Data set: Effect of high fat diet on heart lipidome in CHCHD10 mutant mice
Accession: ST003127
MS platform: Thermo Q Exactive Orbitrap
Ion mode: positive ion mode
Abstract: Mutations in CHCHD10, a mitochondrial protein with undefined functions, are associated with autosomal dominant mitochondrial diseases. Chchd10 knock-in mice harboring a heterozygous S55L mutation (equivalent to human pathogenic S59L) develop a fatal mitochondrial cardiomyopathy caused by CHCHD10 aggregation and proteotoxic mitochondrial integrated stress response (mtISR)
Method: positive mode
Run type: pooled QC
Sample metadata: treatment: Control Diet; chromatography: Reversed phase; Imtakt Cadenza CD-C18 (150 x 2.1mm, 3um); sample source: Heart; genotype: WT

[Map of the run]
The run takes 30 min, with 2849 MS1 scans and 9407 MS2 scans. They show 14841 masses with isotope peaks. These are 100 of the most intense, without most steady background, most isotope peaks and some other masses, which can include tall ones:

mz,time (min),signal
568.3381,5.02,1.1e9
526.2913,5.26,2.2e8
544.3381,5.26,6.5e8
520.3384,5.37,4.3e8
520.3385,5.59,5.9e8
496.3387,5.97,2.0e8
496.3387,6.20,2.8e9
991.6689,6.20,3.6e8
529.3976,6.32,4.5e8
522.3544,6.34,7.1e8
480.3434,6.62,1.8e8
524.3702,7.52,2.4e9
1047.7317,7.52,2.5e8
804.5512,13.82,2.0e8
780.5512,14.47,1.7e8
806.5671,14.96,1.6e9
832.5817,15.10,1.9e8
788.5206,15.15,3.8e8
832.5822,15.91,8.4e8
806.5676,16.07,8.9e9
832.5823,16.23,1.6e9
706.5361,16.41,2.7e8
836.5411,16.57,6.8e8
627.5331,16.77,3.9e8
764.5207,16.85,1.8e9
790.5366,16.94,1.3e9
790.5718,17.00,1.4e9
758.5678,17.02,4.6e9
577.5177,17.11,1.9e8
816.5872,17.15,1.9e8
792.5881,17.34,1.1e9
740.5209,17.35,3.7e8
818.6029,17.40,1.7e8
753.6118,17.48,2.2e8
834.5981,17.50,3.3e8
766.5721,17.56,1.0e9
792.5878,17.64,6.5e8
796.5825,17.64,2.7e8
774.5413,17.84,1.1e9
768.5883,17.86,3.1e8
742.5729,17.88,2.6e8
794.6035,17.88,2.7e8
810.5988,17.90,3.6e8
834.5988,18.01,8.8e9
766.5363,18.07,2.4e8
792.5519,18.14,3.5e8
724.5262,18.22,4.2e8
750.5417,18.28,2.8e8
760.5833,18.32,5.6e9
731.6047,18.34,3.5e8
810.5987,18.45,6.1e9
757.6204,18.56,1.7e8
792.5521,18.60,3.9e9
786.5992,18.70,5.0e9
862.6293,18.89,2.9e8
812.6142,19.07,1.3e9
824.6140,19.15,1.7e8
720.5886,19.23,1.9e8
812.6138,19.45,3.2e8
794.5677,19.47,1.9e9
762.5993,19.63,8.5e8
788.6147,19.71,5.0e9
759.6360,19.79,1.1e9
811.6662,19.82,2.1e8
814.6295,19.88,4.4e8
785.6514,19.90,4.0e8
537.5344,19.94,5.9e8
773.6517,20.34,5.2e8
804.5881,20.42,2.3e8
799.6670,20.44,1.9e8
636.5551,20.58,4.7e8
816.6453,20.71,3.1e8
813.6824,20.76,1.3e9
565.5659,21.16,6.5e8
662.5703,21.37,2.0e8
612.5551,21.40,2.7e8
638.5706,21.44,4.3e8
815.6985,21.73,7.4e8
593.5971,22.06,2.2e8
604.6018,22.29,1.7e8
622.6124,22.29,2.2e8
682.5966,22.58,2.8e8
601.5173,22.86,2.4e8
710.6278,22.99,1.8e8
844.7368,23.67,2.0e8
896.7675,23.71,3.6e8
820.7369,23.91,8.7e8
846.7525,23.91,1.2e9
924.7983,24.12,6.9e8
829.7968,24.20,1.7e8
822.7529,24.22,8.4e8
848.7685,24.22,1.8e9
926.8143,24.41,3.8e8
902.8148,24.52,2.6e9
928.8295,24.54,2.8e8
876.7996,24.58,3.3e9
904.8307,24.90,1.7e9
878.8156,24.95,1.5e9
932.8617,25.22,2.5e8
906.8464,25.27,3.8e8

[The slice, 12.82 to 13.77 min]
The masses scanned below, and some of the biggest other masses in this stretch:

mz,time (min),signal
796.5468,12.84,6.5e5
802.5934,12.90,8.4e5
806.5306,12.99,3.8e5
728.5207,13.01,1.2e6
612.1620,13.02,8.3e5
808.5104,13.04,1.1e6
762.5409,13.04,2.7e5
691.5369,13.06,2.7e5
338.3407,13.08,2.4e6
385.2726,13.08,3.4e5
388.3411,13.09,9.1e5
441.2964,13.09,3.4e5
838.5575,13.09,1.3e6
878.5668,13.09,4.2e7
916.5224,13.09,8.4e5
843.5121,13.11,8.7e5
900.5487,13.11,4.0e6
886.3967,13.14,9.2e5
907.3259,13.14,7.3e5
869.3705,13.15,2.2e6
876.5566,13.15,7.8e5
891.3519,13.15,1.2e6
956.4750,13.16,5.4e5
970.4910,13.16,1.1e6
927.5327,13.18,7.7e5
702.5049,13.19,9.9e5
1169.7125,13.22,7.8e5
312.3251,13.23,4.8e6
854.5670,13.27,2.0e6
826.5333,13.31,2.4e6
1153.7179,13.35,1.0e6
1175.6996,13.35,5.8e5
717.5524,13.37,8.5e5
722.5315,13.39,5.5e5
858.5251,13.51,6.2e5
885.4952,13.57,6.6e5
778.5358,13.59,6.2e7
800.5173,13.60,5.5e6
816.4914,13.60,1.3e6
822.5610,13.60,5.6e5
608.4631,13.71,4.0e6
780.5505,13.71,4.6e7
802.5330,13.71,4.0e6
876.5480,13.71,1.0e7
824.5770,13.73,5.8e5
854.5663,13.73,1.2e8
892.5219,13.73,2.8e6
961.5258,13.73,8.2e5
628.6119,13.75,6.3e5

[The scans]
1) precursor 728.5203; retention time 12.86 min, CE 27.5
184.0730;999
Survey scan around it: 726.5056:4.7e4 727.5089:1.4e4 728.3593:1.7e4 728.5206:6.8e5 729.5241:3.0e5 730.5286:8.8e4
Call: [M+H]+ of PC 32:3, C40H74NO8P. Confidence 0.97.

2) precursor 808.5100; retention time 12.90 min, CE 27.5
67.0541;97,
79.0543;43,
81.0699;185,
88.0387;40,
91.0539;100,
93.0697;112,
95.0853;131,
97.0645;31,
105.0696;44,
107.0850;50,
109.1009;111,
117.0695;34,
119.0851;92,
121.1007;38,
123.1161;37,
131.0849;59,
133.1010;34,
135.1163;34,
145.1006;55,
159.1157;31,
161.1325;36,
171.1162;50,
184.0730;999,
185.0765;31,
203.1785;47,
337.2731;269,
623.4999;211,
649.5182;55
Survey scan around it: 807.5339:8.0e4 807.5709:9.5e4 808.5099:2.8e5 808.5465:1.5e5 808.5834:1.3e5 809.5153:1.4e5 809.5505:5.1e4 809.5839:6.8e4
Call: Ion C44H75NO10P+, likely [M+H]+ of C44H74NO10P; structure open. Confidence 0.97. Class: Glycerophospholipids.
Fragment ions:
- m/z 67.0541 C5H7+
- m/z 79.0543 C6H7+
- m/z 81.0699 C6H9+
- m/z 91.0539 C7H7+
- m/z 93.0697 C7H9+
- m/z 95.0853 C7H11+
- m/z 105.0696 C8H9+
- m/z 107.0850 C8H11+
- m/z 109.1009 C8H13+
- m/z 119.0851 C9H11+
- m/z 131.0849 C10H11+
- m/z 145.1006 C11H13+
- m/z 171.1162 C13H15+
- m/z 203.1785 C15H23+
- m/z 337.2731 C21H37O3+
- m/z 649.5182 C43H69O4+ (loss of CH6NO6P)

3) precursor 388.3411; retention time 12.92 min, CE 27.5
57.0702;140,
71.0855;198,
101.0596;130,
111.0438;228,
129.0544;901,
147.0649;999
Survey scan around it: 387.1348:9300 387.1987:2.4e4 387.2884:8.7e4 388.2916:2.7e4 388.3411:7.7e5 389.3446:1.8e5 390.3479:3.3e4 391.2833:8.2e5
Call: Composition C22H46NO4+; not identified further. Confidence 1.00. Class: Fatty Acyls.
Fragment ions:
- m/z 57.0702 C4H9+
- m/z 71.0855 C5H11+
- m/z 101.0596 C5H9O2+
- m/z 111.0438 C6H7O2+
- m/z 129.0544 C6H9O3+
- m/z 147.0649 C6H11O4+

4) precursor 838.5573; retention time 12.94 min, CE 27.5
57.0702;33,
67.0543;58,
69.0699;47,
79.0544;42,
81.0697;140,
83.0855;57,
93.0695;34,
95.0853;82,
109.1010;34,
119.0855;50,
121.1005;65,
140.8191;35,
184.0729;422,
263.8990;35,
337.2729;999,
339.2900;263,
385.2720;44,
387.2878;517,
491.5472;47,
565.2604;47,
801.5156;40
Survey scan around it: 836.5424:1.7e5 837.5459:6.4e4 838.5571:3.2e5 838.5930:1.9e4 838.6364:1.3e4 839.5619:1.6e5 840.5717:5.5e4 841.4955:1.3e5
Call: Composition C46H81NO10P+; not identified further. Confidence 0.94. Class: Glycerophospholipids.
Fragment ions:
- m/z 67.0543 C5H7+
- m/z 69.0699 C5H9+
- m/z 79.0544 C6H7+
- m/z 81.0697 C6H9+
- m/z 83.0855 C6H11+
- m/z 95.0853 C7H11+
- m/z 119.0855 C9H11+
- m/z 121.1005 C9H13+
- m/z 337.2729 C21H37O3+
- m/z 339.2900 C21H39O3+
- m/z 387.2878 C25H39O3+

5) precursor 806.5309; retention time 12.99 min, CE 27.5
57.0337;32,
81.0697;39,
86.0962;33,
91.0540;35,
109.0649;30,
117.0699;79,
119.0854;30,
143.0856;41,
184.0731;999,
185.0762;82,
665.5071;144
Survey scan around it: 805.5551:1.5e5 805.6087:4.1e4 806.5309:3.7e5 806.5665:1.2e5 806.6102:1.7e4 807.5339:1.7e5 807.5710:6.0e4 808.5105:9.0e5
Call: Best ion formula, uncertain: C45H77NO9P+. Confidence 0.64.
Fragment ions:
- m/z 117.0699 C9H9+
- m/z 143.0856 C11H11+
- m/z 665.5071 C43H70O3P+ (loss of C2H7NO6)

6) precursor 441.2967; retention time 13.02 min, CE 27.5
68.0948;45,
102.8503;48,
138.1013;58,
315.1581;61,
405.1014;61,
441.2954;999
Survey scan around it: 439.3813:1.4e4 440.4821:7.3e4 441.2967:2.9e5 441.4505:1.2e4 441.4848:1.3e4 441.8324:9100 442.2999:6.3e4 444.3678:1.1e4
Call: Composition C26H42NaO4+; not identified further. Another ion of the same compound would help confirm this.

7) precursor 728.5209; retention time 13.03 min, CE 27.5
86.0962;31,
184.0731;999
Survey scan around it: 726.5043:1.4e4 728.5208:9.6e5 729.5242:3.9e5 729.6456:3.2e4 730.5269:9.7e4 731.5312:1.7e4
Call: [M+H]+ of PC 32:3, C40H74NO8P. Confidence 0.97.

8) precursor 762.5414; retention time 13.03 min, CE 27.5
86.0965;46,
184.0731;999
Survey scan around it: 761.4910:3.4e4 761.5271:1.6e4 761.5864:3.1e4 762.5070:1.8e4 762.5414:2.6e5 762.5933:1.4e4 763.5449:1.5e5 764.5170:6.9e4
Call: [M+H]+ of PC O-36:7, C44H76NO7P (rule-based lipid annotation).
Fragment ions:
- m/z 86.0965 C5H12N+

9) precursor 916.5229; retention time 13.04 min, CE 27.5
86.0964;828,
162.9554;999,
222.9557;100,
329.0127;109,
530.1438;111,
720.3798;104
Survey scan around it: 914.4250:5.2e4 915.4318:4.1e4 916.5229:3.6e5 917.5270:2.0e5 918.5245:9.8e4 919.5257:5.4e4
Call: Likely the lipid PC 44:12 (C52H80NO8P, [M+K]+). Another ion of the same compound would help confirm this. Confidence 0.73.
Fragment ions:
- m/z 86.0964 C5H12N+
- m/z 162.9554 C2H5KO4P+
- m/z 222.9557 C7H5KO4P+
- m/z 720.3798 C40H60KNO6P+ (loss of C12H20O2)

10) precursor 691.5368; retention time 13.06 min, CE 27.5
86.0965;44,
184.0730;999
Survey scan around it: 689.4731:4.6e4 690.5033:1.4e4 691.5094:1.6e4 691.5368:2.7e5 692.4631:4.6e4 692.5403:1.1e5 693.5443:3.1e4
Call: Likely the lipid SM 32:1;O3 (C37H75N2O7P, [M+H]+). Confidence 0.72.
Fragment ions:
- m/z 86.0965 C5H12N+

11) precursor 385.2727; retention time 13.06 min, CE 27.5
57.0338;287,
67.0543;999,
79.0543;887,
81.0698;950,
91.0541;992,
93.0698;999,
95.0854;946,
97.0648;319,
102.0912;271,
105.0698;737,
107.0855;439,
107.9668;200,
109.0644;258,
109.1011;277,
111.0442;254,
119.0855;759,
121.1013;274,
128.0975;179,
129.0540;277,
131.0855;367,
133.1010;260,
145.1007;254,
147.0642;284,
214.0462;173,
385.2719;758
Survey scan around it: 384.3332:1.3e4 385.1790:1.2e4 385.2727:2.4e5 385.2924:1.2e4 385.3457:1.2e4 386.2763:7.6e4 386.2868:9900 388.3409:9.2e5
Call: Composition C25H37O3+; not identified further. Confidence 0.99.
Fragment ions:
- m/z 57.0338 C3H5O+
- m/z 67.0543 C5H7+
- m/z 79.0543 C6H7+
- m/z 81.0698 C6H9+
- m/z 91.0541 C7H7+
- m/z 93.0698 C7H9+
- m/z 95.0854 C7H11+
- m/z 97.0648 C6H9O+
- m/z 105.0698 C8H9+
- m/z 107.0855 C8H11+
- m/z 109.0644 C7H9O+
- m/z 109.1011 C8H13+
- m/z 111.0442 C6H7O2+
- m/z 119.0855 C9H11+
- m/z 121.1013 C9H13+
- m/z 129.0540 C6H9O3+
- m/z 131.0855 C10H11+
- m/z 133.1010 C10H13+
- m/z 145.1007 C11H13+
- m/z 385.2719 C25H37O3+ precursor

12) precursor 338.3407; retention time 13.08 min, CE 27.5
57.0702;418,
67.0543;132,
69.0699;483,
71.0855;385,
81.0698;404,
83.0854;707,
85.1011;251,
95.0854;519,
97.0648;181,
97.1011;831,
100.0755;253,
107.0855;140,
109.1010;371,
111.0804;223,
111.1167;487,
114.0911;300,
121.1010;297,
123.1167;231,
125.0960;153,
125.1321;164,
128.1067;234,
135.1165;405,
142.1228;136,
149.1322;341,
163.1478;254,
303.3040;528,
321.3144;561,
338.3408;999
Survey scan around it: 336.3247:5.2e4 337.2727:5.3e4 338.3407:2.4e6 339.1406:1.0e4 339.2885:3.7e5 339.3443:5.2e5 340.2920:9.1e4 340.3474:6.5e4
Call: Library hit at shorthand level: FA 22:1 amide | C22H43NO | [M+H]+. The chain is known only by its carbons and double bonds. Compound class: fatty acid amide.
Fragment ions:
- m/z 57.0702 C4H9+
- m/z 67.0543 C5H7+
- m/z 69.0699 C5H9+
- m/z 71.0855 C5H11+
- m/z 81.0698 C6H9+
- m/z 83.0854 C6H11+
- m/z 85.1011 C6H13+
- m/z 95.0854 C7H11+
- m/z 97.0648 C6H9O+
- m/z 97.1011 C7H13+
- m/z 100.0755 C5H10NO+
- m/z 107.0855 C8H11+
- m/z 109.1010 C8H13+
- m/z 111.0804 C7H11O+
- m/z 111.1167 C8H15+
- m/z 114.0911 C6H12NO+
- m/z 121.1010 C9H13+
- m/z 123.1167 C9H15+
- m/z 125.0960 C8H13O+
- m/z 125.1321 C9H17+
- m/z 128.1067 C7H14NO+
- m/z 135.1165 C10H15+
- m/z 142.1228 C8H16NO+ (loss of C14H28)
- m/z 149.1322 C11H17+
- m/z 163.1478 C12H19+
- m/z 303.3040 C22H39+ (loss of H2O + NH3)
- m/z 321.3144 C22H41O+ (loss of NH3)
- m/z 338.3408 C22H44NO+ precursor

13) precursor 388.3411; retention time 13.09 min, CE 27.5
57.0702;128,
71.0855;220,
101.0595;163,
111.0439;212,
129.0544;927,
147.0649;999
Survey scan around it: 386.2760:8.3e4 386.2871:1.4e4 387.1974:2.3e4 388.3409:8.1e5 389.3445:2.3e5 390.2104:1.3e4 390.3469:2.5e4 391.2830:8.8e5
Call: Composition C22H46NO4+; not identified further. Confidence 1.00. Class: Fatty Acyls.
Fragment ions:
- m/z 57.0702 C4H9+
- m/z 71.0855 C5H11+
- m/z 101.0595 C5H9O2+
- m/z 111.0439 C6H7O2+
- m/z 129.0544 C6H9O3+
- m/z 147.0649 C6H11O4+

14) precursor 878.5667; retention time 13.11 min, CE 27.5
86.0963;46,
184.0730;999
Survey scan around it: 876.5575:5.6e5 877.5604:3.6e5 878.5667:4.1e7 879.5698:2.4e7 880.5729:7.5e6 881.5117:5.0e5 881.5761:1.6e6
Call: Appears at about the same time as scan 9, and together they fit one molecule, C52H80NO8P, as [M+K]+ there and [M+H]+ here. Likely the lipid PC 44:12 (C52H80NO8P, [M+H]+). Confidence 0.86.
Fragment ions:
- m/z 86.0963 C5H12N+

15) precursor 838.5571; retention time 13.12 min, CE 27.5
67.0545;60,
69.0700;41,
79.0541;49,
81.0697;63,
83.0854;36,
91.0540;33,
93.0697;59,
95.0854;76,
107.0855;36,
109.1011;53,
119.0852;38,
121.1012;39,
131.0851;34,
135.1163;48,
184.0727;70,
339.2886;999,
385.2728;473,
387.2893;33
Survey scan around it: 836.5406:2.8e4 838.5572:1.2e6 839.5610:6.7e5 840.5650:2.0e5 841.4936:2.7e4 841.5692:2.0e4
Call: Composition C46H81NO10P+; not identified further. Confidence 0.99. Class: Glycerophospholipids.
Fragment ions:
- m/z 67.0545 C5H7+
- m/z 69.0700 C5H9+
- m/z 79.0541 C6H7+
- m/z 81.0697 C6H9+
- m/z 93.0697 C7H9+
- m/z 95.0854 C7H11+
- m/z 109.1011 C8H13+
- m/z 135.1163 C10H15+
- m/z 339.2886 C21H39O3+
- m/z 385.2728 C25H37O3+

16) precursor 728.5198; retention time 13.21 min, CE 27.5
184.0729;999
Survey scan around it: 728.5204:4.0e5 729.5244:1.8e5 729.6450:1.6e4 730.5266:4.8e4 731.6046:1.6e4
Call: [M+H]+ of PC 32:3, C40H74NO8P. Confidence 0.97.

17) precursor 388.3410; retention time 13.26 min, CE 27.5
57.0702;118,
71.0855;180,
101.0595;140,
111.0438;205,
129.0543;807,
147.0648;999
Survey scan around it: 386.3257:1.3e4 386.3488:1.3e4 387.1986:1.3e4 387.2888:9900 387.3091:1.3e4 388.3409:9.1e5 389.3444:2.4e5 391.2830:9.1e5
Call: Composition C22H46NO4+; not identified further. Confidence 1.00. Class: Fatty Acyls.
Fragment ions:
- m/z 57.0702 C4H9+
- m/z 71.0855 C5H11+
- m/z 101.0595 C5H9O2+
- m/z 111.0438 C6H7O2+
- m/z 129.0543 C6H9O3+
- m/z 147.0648 C6H11O4+

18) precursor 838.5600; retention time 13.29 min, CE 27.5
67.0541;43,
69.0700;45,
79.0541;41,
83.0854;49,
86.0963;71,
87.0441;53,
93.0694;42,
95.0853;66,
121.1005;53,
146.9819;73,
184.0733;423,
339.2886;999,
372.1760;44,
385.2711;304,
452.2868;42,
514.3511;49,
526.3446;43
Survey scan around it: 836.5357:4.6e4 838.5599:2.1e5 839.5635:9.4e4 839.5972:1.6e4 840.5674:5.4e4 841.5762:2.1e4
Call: Ion C46H81NO10P+, likely [M+H]+ of C46H80NO10P; structure open. Confidence 0.95. Class: Glycerophospholipids.
Fragment ions:
- m/z 67.0541 C5H7+
- m/z 69.0700 C5H9+
- m/z 79.0541 C6H7+
- m/z 83.0854 C6H11+
- m/z 86.0963 C5H12N+
- m/z 87.0441 C4H7O2+
- m/z 93.0694 C7H9+
- m/z 95.0853 C7H11+
- m/z 121.1005 C9H13+
- m/z 339.2886 C21H39O3+
- m/z 385.2711 C18H42O6P+

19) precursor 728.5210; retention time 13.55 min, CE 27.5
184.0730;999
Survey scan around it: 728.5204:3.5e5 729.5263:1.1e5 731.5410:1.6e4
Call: Fragments are those of a phosphatidylcholine. Mass fits PC 32:3, C40H74NO8P, as [M+H]+.

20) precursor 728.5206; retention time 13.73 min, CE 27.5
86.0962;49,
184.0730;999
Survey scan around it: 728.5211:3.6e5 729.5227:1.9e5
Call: Ion C40H75NO8P+, likely [M+H]+ of C40H74NO8P; structure open. Confidence 0.87. Class: Glycerophospholipids.
Fragment ions:
- m/z 86.0962 C5H12N+

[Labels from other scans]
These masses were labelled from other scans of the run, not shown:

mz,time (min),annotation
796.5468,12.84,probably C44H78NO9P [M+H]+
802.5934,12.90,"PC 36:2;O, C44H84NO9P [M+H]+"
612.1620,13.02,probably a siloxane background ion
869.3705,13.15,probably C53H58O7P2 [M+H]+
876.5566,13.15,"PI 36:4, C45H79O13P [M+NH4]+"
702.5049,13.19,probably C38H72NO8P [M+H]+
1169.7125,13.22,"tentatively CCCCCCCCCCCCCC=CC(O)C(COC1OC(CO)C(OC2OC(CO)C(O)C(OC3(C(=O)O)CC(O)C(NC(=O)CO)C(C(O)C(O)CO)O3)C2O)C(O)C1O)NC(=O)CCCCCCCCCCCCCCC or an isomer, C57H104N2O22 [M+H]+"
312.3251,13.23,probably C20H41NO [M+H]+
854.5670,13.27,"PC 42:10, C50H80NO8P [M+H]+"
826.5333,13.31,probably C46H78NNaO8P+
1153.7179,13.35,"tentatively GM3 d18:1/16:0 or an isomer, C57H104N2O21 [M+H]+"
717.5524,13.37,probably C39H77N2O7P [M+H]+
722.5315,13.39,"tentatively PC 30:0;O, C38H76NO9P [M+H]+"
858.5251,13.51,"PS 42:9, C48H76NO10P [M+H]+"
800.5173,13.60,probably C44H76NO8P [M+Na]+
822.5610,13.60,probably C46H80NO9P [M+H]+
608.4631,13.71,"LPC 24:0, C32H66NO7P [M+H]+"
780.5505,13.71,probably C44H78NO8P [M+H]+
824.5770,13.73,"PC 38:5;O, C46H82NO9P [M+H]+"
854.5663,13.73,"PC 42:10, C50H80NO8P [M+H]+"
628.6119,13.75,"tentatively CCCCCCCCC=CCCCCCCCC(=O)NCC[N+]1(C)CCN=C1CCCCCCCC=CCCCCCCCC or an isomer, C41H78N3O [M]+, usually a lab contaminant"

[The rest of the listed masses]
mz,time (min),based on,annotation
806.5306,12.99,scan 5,tentatively C45H77NO9P+
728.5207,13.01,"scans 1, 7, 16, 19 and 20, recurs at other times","PC 32:3, C40H74NO8P [M+H]+ (perhaps background, or a peak's tail)"
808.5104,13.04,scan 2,probably C44H74NO10P [M+H]+
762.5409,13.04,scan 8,"PC O-36:7, C44H76NO7P [M+H]+"
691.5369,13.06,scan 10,"likely SM 32:1;O3, C37H75N2O7P [M+H]+"
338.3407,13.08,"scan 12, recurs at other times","putatively FA 22:1 amide, C22H43NO [M+H]+, usually a lab contaminant (perhaps background, or a peak's tail)"
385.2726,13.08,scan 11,C25H37O3+
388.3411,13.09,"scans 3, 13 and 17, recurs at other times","C22H46NO4+ (perhaps background, or a peak's tail)"
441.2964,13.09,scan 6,probably C26H42NaO4+
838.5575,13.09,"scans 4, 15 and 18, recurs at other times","probably C46H80NO10P [M+H]+ (perhaps background, or a peak's tail)"
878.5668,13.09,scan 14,"likely PC 44:12, C52H80NO8P [M+H]+"
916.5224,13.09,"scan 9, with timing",probably [M+K]+ of the molecule that gives 878.5668 (likely PC 44:12)
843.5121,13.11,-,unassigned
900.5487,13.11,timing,probably [M+Na]+ of the molecule that gives 878.5668 (likely PC 44:12)
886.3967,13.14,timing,probably [M+NH4]+ of the molecule that gives 869.3705 (C53H58O7P2)
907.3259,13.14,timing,probably [M+K]+ of the molecule that gives 869.3705 (C53H58O7P2)
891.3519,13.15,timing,probably [M+Na]+ of the molecule that gives 869.3705 (C53H58O7P2)
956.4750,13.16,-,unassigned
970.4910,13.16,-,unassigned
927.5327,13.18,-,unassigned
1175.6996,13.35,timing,probably [M+Na]+ of the molecule that gives 1153.7179 (tentatively GM3 d18:1/16:0 or an isomer)
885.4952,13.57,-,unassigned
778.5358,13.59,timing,probably [M+H]+ of the molecule that gives 800.5173 (C44H76NO8P)
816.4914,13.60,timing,probably [M+K]+ of the molecule that gives 800.5173 (C44H76NO8P)
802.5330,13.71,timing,probably [M+Na]+ of the molecule that gives 780.5505 (C44H78NO8P)
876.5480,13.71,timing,probably [M+Na]+ of the molecule that gives 854.5663 (PC 42:10)
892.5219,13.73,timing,probably [M+K]+ of the molecule that gives 854.5663 (PC 42:10)
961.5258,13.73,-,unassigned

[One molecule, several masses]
- At 13.09 min, 3 masses probably come from one molecule, likely PC 44:12 (C52H80NO8P): 878.5668 [M+H]+, 900.5487 [M+Na]+ and 916.5224 [M+K]+.
- At 13.15 min, 4 masses probably come from one molecule, C53H58O7P2: 869.3705 [M+H]+, 891.3519 [M+Na]+, 886.3967 [M+NH4]+ and 907.3259 [M+K]+.
- At 13.35 min, 2 masses probably come from one molecule, tentatively GM3 d18:1/16:0 or an isomer (C57H104N2O21): 1153.7179 [M+H]+ and 1175.6996 [M+Na]+.
- At 13.60 min, 3 masses probably come from one molecule, C44H76NO8P: 800.5173 [M+Na]+, 778.5358 [M+H]+ and 816.4914 [M+K]+.
- At 13.71 min, 2 masses probably come from one molecule, C44H78NO8P: 780.5505 [M+H]+ and 802.5330 [M+Na]+.
- At 13.73 min, 3 masses probably come from one molecule, PC 42:10 (C50H80NO8P): 854.5663 [M+H]+, 876.5480 [M+Na]+ and 892.5219 [M+K]+.